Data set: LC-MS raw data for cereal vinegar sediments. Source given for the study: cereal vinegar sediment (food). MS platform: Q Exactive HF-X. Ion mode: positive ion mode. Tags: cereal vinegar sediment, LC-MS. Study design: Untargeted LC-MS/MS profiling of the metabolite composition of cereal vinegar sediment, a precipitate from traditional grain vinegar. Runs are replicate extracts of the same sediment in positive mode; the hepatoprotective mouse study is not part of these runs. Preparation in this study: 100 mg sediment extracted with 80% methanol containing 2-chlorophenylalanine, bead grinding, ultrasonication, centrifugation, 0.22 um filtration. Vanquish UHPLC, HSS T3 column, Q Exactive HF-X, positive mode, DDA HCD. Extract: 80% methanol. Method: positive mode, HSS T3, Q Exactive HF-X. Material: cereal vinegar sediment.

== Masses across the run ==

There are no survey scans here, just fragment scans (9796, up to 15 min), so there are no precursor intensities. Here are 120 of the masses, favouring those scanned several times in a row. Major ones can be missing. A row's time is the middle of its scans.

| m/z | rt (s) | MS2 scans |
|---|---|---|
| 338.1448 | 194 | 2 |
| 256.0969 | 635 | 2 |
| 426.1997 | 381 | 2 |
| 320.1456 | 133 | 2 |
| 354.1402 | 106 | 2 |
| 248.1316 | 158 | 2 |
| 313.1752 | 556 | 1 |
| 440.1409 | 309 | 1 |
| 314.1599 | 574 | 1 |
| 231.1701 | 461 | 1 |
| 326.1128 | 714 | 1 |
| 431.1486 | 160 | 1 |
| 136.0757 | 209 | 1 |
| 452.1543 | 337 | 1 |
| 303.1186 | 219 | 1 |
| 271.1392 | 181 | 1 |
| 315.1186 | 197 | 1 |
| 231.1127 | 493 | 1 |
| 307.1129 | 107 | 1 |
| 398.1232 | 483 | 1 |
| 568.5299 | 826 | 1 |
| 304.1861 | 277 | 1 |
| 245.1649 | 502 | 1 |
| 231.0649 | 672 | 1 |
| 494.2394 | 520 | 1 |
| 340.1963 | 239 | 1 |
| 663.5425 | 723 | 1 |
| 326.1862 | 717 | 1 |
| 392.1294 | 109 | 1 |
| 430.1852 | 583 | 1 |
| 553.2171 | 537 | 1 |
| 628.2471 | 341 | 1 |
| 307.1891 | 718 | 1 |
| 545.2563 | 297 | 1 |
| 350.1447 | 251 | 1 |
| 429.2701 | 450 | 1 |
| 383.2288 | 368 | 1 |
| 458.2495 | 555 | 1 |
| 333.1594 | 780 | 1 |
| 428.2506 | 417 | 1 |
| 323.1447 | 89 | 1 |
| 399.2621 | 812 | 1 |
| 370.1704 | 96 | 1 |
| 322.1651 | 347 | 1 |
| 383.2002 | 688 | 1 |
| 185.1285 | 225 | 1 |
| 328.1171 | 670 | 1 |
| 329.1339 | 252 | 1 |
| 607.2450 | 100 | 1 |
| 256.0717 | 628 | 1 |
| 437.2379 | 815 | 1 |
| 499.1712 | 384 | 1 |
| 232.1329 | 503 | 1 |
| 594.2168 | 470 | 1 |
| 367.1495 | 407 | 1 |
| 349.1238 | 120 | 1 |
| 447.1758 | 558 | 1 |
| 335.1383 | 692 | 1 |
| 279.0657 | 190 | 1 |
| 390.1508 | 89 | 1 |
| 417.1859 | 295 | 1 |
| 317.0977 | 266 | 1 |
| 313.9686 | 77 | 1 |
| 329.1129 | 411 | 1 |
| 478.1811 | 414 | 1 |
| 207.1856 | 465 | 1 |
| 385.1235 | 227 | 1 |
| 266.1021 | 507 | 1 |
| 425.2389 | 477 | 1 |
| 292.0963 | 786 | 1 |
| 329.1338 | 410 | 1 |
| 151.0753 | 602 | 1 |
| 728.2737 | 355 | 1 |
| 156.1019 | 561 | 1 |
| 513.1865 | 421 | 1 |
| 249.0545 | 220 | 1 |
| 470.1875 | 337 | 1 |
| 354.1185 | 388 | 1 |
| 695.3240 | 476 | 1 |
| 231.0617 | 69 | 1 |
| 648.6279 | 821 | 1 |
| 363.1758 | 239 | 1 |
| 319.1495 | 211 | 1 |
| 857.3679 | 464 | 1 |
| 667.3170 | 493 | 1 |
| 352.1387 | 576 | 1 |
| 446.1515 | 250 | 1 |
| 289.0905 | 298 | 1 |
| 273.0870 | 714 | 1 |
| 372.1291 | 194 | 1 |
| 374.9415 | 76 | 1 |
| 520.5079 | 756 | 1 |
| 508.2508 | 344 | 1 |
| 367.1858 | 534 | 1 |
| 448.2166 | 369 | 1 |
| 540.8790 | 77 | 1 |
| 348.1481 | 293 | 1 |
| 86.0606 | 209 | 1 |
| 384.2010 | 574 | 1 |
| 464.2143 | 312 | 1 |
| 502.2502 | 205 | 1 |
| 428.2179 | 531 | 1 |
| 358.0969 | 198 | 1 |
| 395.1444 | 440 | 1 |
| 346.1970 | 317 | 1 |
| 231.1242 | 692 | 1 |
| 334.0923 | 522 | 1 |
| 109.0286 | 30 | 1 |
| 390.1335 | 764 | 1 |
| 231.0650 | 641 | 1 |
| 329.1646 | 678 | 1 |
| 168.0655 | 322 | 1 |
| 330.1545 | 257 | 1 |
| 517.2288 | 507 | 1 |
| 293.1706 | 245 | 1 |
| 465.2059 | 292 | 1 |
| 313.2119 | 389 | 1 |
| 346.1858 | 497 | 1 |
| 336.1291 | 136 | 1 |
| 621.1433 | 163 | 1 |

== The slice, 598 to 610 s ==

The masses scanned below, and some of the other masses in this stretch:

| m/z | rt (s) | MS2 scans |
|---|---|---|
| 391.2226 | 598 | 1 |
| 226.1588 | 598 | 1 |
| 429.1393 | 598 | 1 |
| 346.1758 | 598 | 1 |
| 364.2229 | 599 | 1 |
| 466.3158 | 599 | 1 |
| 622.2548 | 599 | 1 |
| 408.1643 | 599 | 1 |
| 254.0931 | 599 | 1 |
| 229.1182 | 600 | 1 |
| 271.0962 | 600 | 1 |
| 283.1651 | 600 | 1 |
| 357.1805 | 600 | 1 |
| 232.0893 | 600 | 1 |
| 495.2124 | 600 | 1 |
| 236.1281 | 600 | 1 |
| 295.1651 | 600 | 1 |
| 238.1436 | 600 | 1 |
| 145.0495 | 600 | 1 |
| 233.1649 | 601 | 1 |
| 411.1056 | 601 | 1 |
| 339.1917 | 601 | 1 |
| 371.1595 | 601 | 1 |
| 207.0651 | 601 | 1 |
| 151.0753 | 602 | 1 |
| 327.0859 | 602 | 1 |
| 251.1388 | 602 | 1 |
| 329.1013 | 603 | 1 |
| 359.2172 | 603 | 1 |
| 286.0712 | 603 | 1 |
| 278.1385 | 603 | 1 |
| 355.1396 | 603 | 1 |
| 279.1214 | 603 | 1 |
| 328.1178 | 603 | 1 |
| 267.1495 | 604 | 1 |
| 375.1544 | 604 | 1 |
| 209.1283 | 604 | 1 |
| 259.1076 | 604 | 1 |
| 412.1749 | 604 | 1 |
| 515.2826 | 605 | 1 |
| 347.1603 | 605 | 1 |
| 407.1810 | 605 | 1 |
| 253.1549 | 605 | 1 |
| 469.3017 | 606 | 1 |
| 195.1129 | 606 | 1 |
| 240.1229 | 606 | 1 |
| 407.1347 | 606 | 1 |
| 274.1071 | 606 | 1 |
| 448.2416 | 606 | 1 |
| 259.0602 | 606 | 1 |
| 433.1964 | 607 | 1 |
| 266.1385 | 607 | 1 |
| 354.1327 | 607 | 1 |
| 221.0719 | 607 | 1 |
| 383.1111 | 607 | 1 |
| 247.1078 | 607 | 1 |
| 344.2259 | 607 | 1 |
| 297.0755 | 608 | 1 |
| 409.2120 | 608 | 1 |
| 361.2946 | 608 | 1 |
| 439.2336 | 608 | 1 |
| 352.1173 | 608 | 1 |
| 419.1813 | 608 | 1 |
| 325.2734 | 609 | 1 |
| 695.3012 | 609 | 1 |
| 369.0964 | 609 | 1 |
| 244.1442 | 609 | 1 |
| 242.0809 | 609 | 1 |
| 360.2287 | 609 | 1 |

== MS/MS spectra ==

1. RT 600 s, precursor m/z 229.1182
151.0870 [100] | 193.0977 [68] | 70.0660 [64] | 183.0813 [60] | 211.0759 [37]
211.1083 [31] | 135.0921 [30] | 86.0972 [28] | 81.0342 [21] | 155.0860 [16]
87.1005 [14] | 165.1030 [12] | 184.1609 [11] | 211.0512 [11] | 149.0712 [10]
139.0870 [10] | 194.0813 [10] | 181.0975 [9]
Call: Likely formula C10H16N2O4 ([M+H]+, ion C10H17N2O4+).
Annotated peaks:
- 70.0660 C4H8N+
- 81.0342 C5H5O+
- 86.0972 C5H12N+
- 135.0921 C8H11N2+
- 139.0870 C7H11N2O+
- 149.0712 C8H9N2O+
- 151.0870 C8H11N2O+
- 165.1030 C9H13N2O+
- 181.0975 C9H13N2O2+
- 193.0977 C10H13N2O2+
- 194.0813 C10H12NO3+
- 211.1083 C10H15N2O3+

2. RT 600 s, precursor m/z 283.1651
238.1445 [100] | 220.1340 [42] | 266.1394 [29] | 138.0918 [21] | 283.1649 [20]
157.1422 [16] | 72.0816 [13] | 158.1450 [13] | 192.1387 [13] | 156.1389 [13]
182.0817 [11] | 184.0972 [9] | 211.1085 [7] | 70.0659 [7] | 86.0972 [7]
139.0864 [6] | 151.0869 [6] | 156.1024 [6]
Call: Ion formula C14H23N2O4+; adduct and structure open.
Annotated peaks:
- 70.0659 C4H8N+
- 72.0816 C4H10N+
- 86.0972 C5H12N+
- 138.0918 C8H12NO+
- 139.0864 C7H11N2O+
- 151.0869 C8H11N2O+
- 156.1024 C8H14NO2+
- 156.1389 C9H18NO+
- 182.0817 C9H12NO3+
- 184.0972 C9H14NO3+
- 192.1387 C12H18NO+
- 211.1085 C10H15N2O3+
- 220.1340 C13H18NO2+
- 238.1445 C13H20NO3+
- 266.1394 C14H20NO4+
- 283.1649 C14H23N2O4+ precursor

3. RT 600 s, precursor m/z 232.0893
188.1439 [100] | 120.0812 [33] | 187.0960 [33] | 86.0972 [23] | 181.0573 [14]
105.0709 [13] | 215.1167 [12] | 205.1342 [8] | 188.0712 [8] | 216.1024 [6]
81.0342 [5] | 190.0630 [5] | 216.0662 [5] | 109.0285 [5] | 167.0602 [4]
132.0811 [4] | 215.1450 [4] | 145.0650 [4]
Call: Low-mass fragments fit 120.0812 C8H10N+, 105.0709 C8H9+. Often a marker: 120.0812 (phenylalanine immonium); isomers are possible.

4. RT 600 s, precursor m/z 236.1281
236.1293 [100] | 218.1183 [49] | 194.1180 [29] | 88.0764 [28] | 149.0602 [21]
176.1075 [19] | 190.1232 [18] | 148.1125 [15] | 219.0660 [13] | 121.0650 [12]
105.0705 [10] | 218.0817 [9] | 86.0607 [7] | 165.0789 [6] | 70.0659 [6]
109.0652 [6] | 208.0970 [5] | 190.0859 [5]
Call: Ion formula C13H18NO3+; adduct and structure open.
Annotated peaks:
- 70.0659 C4H8N+
- 86.0607 C4H8NO+
- 88.0764 C4H10NO+
- 105.0705 C8H9+
- 109.0652 C7H9O+
- 121.0650 C8H9O+
- 148.1125 C10H14N+
- 149.0602 C9H9O2+
- 165.0789 C9H11NO2+•
- 176.1075 C11H14NO+
- 190.1232 C12H16NO+
- 194.1180 C11H16NO2+
- 208.0970 C11H14NO3+
- 218.1183 C13H16NO2+
- 236.1293 C13H18NO3+ precursor

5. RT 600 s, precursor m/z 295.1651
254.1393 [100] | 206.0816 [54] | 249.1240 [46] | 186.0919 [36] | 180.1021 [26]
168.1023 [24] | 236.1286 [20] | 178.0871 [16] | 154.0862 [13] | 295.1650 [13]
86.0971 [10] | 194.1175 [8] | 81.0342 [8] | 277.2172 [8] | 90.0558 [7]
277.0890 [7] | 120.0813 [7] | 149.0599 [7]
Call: Ion formula C15H23N2O4+; adduct and structure open.
Annotated peaks:
- 81.0342 C5H5O+
- 86.0971 C5H12N+
- 90.0558 C3H8NO2+
- 120.0813 C8H10N+
- 149.0599 C9H9O2+
- 154.0862 C8H12NO2+
- 168.1023 C9H14NO2+
- 178.0871 C10H12NO2+
- 180.1021 C10H14NO2+
- 186.0919 C12H12NO+
- 194.1175 C11H16NO2+
- 206.0816 C11H12NO3+
- 236.1286 C13H18NO3+
- 249.1240 C13H17N2O3+
- 254.1393 C13H20NO4+
- 295.1650 C15H23N2O4+ precursor

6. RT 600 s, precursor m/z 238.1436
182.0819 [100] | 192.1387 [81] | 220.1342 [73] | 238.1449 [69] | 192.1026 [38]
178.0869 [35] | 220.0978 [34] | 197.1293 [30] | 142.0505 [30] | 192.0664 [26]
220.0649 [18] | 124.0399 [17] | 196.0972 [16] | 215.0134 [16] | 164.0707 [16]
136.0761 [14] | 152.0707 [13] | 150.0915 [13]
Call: Ion formula C13H20NO3+; adduct and structure open.
Annotated peaks:
- 124.0399 C6H6NO2+
- 136.0761 C8H10NO+
- 142.0505 C6H8NO3+
- 150.0915 C9H12NO+
- 152.0707 C8H10NO2+
- 164.0707 C9H10NO2+
- 178.0869 C10H12NO2+
- 182.0819 C9H12NO3+
- 192.1026 C11H14NO2+
- 192.1387 C12H18NO+
- 196.0972 C10H14NO3+
- 220.1342 C13H18NO2+
- 238.1449 C13H20NO3+ precursor

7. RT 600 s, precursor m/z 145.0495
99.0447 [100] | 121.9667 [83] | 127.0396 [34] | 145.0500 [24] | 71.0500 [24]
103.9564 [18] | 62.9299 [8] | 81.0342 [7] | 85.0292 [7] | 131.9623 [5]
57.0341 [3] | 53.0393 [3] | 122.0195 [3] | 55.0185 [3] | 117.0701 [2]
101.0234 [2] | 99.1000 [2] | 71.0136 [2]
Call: Ion formula C6H9O4+; adduct and structure open.
Annotated peaks:
- 71.0500 C4H7O+
- 81.0342 C5H5O+
- 85.0292 C4H5O2+
- 99.0447 C5H7O2+
- 127.0396 C6H7O3+
- 145.0500 C6H9O4+ precursor

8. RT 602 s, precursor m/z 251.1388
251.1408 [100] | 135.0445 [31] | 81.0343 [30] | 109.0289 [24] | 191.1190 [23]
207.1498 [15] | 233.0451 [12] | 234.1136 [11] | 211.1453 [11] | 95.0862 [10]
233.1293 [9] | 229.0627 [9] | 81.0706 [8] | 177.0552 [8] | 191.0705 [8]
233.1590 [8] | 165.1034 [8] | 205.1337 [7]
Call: Ion formula C13H19N2O3+; adduct and structure open.
Annotated peaks:
- 81.0343 C5H5O+
- 81.0706 C6H9+
- 95.0862 C7H11+
- 109.0289 C6H5O2+
- 135.0445 C8H7O2+
- 165.1034 C9H13N2O+
- 177.0552 C10H9O3+
- 191.0705 C11H11O3+
- 191.1190 C11H15N2O+
- 205.1337 C12H17N2O+
- 207.1498 C12H19N2O+
- 233.1293 C13H17N2O2+
- 234.1136 C13H16NO3+
- 251.1408 C13H19N2O3+ precursor

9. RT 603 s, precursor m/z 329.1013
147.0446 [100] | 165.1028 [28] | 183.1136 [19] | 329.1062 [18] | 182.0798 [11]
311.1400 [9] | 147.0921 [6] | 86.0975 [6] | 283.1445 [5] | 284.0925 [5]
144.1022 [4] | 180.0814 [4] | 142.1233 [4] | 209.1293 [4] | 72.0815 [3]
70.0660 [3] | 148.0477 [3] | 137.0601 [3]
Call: Low-mass fragments fit 165.1028 C9H13N2O+, 147.0921 C9H11N2+, 86.0975 C5H12N+.

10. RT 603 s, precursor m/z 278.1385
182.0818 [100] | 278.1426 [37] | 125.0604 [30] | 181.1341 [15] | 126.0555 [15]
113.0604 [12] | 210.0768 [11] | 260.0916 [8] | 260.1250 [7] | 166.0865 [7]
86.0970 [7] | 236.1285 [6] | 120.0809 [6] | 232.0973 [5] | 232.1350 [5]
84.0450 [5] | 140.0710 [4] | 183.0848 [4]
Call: Likely formula C15H19NO4 ([M+H]+, ion C15H20NO4+).
Annotated peaks:
- 84.0450 C4H6NO+
- 86.0970 C5H12N+
- 113.0604 C6H9O2+
- 120.0809 C8H10N+
- 125.0604 C7H9O2+
- 126.0555 C6H8NO2+
- 140.0710 C7H10NO2+
- 166.0865 C9H12NO2+
- 182.0818 C9H12NO3+
- 210.0768 C10H12NO4+
- 232.0973 C13H14NO3+
- 232.1350 C14H18NO2+
- 236.1285 C13H18NO3+
- 278.1426 C15H20NO4+ precursor

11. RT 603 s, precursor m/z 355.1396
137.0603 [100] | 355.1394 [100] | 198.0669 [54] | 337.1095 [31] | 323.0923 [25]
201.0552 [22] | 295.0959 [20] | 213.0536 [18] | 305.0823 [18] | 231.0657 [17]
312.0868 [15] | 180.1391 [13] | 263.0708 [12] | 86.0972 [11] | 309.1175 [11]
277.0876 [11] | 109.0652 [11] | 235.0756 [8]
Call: Low-mass fragments fit 109.0652 C7H9O+, 86.0972 C5H12N+.

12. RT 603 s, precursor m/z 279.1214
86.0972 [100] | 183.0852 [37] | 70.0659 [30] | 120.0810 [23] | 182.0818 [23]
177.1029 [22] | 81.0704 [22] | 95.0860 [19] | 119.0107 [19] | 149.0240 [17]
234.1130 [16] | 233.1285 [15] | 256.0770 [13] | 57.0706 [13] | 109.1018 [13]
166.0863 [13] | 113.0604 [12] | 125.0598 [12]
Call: Tentative composition C14H16N4NaO+.
Annotated peaks:
- 57.0706 C4H9+
- 70.0659 C4H8N+
- 81.0704 C6H9+
- 86.0972 C5H12N+
- 95.0860 C7H11+
- 109.1018 C8H13+
- 120.0810 C8H10N+
- 125.0598 C5H7N3O+•
- 166.0863 C7H10N4O+•
- 177.1029 C10H13N2O+
- 182.0818 C10H11N2Na+•

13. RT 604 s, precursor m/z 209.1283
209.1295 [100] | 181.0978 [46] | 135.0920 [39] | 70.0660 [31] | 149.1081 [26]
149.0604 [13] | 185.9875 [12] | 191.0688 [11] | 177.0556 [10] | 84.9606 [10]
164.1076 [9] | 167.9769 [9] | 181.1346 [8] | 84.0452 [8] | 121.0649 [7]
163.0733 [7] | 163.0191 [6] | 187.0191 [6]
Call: Ion formula C11H17N2O2+; adduct and structure open.
Annotated peaks:
- 70.0660 C4H8N+
- 84.0452 C4H6NO+
- 121.0649 C8H9O+
- 135.0920 C8H11N2+
- 149.0604 C9H9O2+
- 149.1081 C9H13N2+
- 164.1076 C10H14NO+
- 181.0978 C9H13N2O2+
- 181.1346 C10H17N2O+
- 209.1295 C11H17N2O2+ precursor

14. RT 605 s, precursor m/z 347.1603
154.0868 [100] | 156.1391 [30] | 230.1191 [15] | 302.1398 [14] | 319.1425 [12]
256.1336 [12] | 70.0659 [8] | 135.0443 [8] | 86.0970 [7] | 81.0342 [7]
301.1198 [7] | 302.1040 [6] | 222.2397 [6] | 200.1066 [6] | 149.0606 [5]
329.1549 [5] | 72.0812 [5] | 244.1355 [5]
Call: Ion formula C18H23N2O5+; adduct and structure open.
Annotated peaks:
- 70.0659 C4H8N+
- 72.0812 C4H10N+
- 81.0342 C5H5O+
- 86.0970 C5H12N+
- 135.0443 C8H7O2+
- 149.0606 C9H9O2+
- 154.0868 C8H12NO2+
- 156.1391 C9H18NO+
- 230.1191 C14H16NO2+
- 256.1336 C16H18NO2+
- 301.1198 C16H17N2O4+
- 302.1040 C16H16NO5+
- 302.1398 C17H20NO4+
- 319.1425 C17H21NO5+•

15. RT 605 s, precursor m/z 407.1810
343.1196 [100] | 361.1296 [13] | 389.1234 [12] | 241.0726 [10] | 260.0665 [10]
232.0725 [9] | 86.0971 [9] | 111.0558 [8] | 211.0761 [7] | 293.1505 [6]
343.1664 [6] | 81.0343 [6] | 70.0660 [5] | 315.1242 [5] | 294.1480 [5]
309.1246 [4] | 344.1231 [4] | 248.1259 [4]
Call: Low-mass fragments fit 111.0558 C5H7N2O+, 86.0971 C5H12N+, 81.0343 C5H5O+, 70.0660 C4H8N+. Ranked ion formulas (unconfirmed): C20H27N2O7+, score 0.39.

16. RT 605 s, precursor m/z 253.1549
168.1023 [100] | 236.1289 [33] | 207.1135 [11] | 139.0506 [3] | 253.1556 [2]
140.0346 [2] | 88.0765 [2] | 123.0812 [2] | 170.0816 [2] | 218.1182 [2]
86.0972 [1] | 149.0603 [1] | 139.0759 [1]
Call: Ion formula C13H21N2O3+; adduct and structure open.
Annotated peaks:
- 168.1023 C9H14NO2+
- 207.1135 C11H15N2O2+
- 236.1289 C13H18NO3+
- 253.1556 C13H21N2O3+ precursor

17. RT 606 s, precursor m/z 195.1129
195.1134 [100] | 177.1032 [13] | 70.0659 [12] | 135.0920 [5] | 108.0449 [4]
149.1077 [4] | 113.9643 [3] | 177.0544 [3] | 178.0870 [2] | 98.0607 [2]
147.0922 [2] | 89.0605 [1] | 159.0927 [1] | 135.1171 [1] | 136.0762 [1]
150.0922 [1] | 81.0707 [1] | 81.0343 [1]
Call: Ion formula C10H15N2O2+; adduct and structure open.
Annotated peaks:
- 70.0659 C4H8N+
- 81.0343 C5H5O+
- 81.0707 C6H9+
- 98.0607 C5H8NO+
- 108.0449 C6H6NO+
- 135.0920 C8H11N2+
- 136.0762 C8H10NO+
- 147.0922 C9H11N2+
- 149.1077 C9H13N2+
- 150.0922 C9H12NO+
- 159.0927 C10H11N2+
- 177.1032 C10H13N2O+
- 178.0870 C10H12NO2+
- 195.1134 C10H15N2O2+ precursor

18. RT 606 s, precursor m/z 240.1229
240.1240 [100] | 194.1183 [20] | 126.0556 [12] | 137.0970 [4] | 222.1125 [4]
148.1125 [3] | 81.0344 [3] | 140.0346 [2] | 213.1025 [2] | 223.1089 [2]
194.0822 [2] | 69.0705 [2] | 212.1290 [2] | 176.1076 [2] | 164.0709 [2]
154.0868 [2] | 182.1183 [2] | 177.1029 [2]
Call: Likely formula C12H17NO4 ([M+H]+, ion C12H18NO4+).
Annotated peaks:
- 69.0705 C5H9+
- 81.0344 C5H5O+
- 126.0556 C6H8NO2+
- 137.0970 C9H13O+
- 140.0346 C6H6NO3+
- 148.1125 C10H14N+
- 154.0868 C8H12NO2+
- 164.0709 C9H10NO2+
- 176.1076 C11H14NO+
- 182.1183 C10H16NO2+
- 194.0822 C10H12NO3+
- 194.1183 C11H16NO2+
- 212.1290 C11H18NO3+
- 222.1125 C12H16NO3+
- 240.1240 C12H18NO4+ precursor

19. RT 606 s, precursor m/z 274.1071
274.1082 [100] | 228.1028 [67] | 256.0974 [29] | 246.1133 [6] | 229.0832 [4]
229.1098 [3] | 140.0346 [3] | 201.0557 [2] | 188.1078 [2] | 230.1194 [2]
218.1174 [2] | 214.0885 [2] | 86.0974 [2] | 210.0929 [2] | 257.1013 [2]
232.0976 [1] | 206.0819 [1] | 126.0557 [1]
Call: Ion formula C15H16NO4+; adduct and structure open.
Annotated peaks:
- 140.0346 C6H6NO3+
- 228.1028 C14H14NO2+
- 246.1133 C14H16NO3+
- 256.0974 C15H14NO3+
- 274.1082 C15H16NO4+ precursor

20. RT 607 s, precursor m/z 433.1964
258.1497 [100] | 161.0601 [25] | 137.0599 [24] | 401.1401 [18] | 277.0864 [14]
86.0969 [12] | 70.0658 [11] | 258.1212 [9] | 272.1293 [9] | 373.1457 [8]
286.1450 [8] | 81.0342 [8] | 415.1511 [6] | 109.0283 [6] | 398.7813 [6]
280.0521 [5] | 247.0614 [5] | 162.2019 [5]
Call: Ranked ion formulas (unconfirmed): C22H29N2O7+, score 0.59. Top candidate: [M+H]+ of C22H28N2O7. Under C22H29N2O7+: peaks explained: 286.1450 C17H20NO3+, 272.1293 C16H18NO3+, 258.1497 C16H20NO2+, 247.0614 C13H11O5+, 161.0601 C10H9O2+, 137.0599 C8H9O2+, 109.0283 C6H5O2+, 86.0969 C5H12N+, 81.0342 C5H5O+, 70.0658 C4H8N+.

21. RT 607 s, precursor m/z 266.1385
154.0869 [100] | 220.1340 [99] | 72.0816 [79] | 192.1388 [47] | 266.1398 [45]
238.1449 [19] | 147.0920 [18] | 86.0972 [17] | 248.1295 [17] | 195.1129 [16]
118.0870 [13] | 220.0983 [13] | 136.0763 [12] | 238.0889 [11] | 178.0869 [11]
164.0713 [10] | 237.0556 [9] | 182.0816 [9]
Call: Ion formula C14H20NO4+; adduct and structure open. Likely class: Carboxylic acids and derivatives.
Annotated peaks:
- 72.0816 C4H10N+
- 86.0972 C5H12N+
- 118.0870 C5H12NO2+
- 136.0763 C8H10NO+
- 154.0869 C8H12NO2+
- 164.0713 C9H10NO2+
- 178.0869 C10H12NO2+
- 182.0816 C9H12NO3+
- 192.1388 C12H18NO+
- 220.0983 C12H14NO3+
- 220.1340 C13H18NO2+
- 238.1449 C13H20NO3+
- 248.1295 C14H18NO3+
- 266.1398 C14H20NO4+ precursor

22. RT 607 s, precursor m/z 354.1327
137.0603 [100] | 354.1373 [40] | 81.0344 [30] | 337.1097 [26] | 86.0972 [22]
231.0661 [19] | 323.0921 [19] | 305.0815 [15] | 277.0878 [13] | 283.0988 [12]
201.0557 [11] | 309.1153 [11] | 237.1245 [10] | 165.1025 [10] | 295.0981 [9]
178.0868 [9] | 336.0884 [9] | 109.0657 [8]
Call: Ion formula C20H20NO5+; adduct and structure open.
Annotated peaks:
- 81.0344 C5H5O+
- 86.0972 C5H12N+
- 109.0657 C7H9O+
- 137.0603 C8H9O2+
- 178.0868 C10H12NO2+
- 201.0557 C12H9O3+
- 231.0661 C13H11O4+
- 277.0878 C18H13O3+
- 283.0988 C17H15O4+
- 295.0981 C18H15O4+
- 305.0815 C19H13O4+
- 323.0921 C19H15O5+
- 337.1097 C20H17O5+
- 354.1373 C20H20NO5+ precursor

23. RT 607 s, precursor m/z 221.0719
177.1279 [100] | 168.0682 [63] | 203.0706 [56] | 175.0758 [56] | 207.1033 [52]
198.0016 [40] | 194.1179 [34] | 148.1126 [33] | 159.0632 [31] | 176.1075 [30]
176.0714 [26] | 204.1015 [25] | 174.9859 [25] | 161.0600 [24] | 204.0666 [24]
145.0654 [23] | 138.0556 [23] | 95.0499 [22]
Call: Low-mass fragments fit 95.0499 C6H7O+.

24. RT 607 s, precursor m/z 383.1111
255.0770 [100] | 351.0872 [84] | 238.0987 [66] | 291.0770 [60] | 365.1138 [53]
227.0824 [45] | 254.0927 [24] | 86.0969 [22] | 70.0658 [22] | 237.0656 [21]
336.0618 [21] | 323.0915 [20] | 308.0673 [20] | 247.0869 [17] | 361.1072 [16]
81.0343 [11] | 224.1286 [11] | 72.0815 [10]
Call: Neutral losses: CH4O to 351.0872, C2H4O2 to 323.0915. Low-mass fragments fit 86.0969 C5H12N+, 81.0343 C5H5O+, 72.0815 C4H10N+, 70.0658 C4H8N+. Often a marker: 86.0969 (leucine or isoleucine immonium), 70.0658 (proline immonium); isomers are possible.

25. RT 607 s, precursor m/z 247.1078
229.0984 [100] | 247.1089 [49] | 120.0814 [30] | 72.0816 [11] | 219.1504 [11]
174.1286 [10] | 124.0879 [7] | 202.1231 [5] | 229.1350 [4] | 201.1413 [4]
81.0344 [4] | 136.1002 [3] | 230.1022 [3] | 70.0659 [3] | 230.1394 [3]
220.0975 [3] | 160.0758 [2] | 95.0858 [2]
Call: Ion formula C13H15N2O3+; adduct and structure open.
Annotated peaks:
- 72.0816 C4H10N+
- 120.0814 C8H10N+
- 229.0984 C13H13N2O2+
- 247.1089 C13H15N2O3+ precursor

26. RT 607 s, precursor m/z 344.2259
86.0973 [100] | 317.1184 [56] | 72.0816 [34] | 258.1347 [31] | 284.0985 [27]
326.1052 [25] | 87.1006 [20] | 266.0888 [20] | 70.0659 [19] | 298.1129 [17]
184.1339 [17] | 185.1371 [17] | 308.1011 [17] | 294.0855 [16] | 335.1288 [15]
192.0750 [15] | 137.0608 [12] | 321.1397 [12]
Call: Tentative composition C17H31N2O5+. The selected precursor is its M+1 isotope peak.

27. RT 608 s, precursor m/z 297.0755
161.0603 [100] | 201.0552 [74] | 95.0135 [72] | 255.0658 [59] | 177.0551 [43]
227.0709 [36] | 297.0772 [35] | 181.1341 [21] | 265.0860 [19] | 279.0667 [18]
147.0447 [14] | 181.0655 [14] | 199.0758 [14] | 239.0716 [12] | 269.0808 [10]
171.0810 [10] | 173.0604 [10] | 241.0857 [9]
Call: Ion formula C17H13O5+; adduct and structure open.
Annotated peaks:
- 95.0135 C5H3O2+
- 147.0447 C9H7O2+
- 161.0603 C10H9O2+
- 173.0604 C11H9O2+
- 177.0551 C10H9O3+
- 181.0655 C13H9O+
- 199.0758 C13H11O2+
- 201.0552 C12H9O3+
- 227.0709 C14H11O3+
- 239.0716 C15H11O3+
- 255.0658 C15H11O4+
- 279.0667 C17H11O4+
- 297.0772 C17H13O5+ precursor

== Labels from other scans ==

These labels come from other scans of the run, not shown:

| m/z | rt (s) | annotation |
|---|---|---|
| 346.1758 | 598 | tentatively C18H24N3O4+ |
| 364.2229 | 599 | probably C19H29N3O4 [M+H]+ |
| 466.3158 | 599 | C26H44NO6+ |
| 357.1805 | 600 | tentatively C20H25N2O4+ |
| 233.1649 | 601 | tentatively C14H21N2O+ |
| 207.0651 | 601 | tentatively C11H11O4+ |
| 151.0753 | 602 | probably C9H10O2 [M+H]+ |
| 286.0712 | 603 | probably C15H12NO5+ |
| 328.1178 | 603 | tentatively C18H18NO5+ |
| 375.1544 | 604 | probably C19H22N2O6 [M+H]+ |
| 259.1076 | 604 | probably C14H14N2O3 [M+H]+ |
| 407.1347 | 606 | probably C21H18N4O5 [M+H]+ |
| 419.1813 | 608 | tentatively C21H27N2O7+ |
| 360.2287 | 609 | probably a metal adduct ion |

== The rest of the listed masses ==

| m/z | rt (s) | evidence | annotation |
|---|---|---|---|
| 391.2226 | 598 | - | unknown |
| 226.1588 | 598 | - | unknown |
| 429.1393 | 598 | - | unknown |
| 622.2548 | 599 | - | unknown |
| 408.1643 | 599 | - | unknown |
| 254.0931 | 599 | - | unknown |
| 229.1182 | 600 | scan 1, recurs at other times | probably C10H16N2O4 [M+H]+ (perhaps background, or a peak's tail) |
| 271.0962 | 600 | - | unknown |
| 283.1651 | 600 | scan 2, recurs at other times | C14H23N2O4+ (perhaps background, or a peak's tail) |
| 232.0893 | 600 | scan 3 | unknown |
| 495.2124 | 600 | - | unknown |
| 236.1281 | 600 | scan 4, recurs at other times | C13H18NO3+ (perhaps background, or a peak's tail) |
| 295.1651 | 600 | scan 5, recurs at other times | C15H23N2O4+ (perhaps background, or a peak's tail) |
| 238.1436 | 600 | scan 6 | C13H20NO3+ |
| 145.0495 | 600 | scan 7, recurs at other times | C6H9O4+ (perhaps background, or a peak's tail) |
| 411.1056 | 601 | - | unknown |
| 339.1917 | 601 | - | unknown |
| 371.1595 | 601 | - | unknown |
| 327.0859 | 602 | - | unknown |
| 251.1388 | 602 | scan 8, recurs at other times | C13H19N2O3+ (perhaps background, or a peak's tail) |
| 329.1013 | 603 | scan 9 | unknown |
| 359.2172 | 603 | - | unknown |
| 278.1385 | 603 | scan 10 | probably C15H19NO4 [M+H]+ |
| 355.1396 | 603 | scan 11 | unknown |
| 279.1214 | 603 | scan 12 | tentatively C14H16N4NaO+ |
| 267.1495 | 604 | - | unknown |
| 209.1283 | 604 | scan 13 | C11H17N2O2+ |
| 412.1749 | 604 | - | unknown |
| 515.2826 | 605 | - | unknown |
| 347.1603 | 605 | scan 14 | C18H23N2O5+ |
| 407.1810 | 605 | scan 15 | unknown |
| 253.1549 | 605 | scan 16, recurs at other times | C13H21N2O3+ (perhaps background, or a peak's tail) |
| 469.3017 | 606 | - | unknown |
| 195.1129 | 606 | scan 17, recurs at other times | C10H15N2O2+ (perhaps background, or a peak's tail) |
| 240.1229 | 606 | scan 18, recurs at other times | probably C12H17NO4 [M+H]+ (perhaps background, or a peak's tail) |
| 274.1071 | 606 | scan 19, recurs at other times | C15H16NO4+ (perhaps background, or a peak's tail) |
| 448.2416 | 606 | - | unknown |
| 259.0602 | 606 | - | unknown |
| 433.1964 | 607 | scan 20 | unknown |
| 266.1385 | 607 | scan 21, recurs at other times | C14H20NO4+ (perhaps background, or a peak's tail) |
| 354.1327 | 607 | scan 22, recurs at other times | C20H20NO5+ (perhaps background, or a peak's tail) |
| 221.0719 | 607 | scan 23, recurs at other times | unknown (perhaps background, or a peak's tail) |
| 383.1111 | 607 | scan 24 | unknown |
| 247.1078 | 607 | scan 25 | C13H15N2O3+ |
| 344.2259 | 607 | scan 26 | perhaps an isotope peak of C17H31N2O5+ |
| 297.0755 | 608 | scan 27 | C17H13O5+ |
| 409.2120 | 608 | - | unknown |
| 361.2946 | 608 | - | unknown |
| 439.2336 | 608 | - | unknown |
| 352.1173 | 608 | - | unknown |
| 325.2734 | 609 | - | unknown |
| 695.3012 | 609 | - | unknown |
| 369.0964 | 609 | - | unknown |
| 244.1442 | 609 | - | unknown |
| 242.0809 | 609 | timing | probably [M+H-NH3]+ of the molecule that gives 259.1076 (C14H14N2O3) |

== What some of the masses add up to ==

- At 604 s, 2 masses probably come from one molecule, C14H14N2O3: 259.1076 [M+H]+ and 242.0809 [M+H-NH3]+.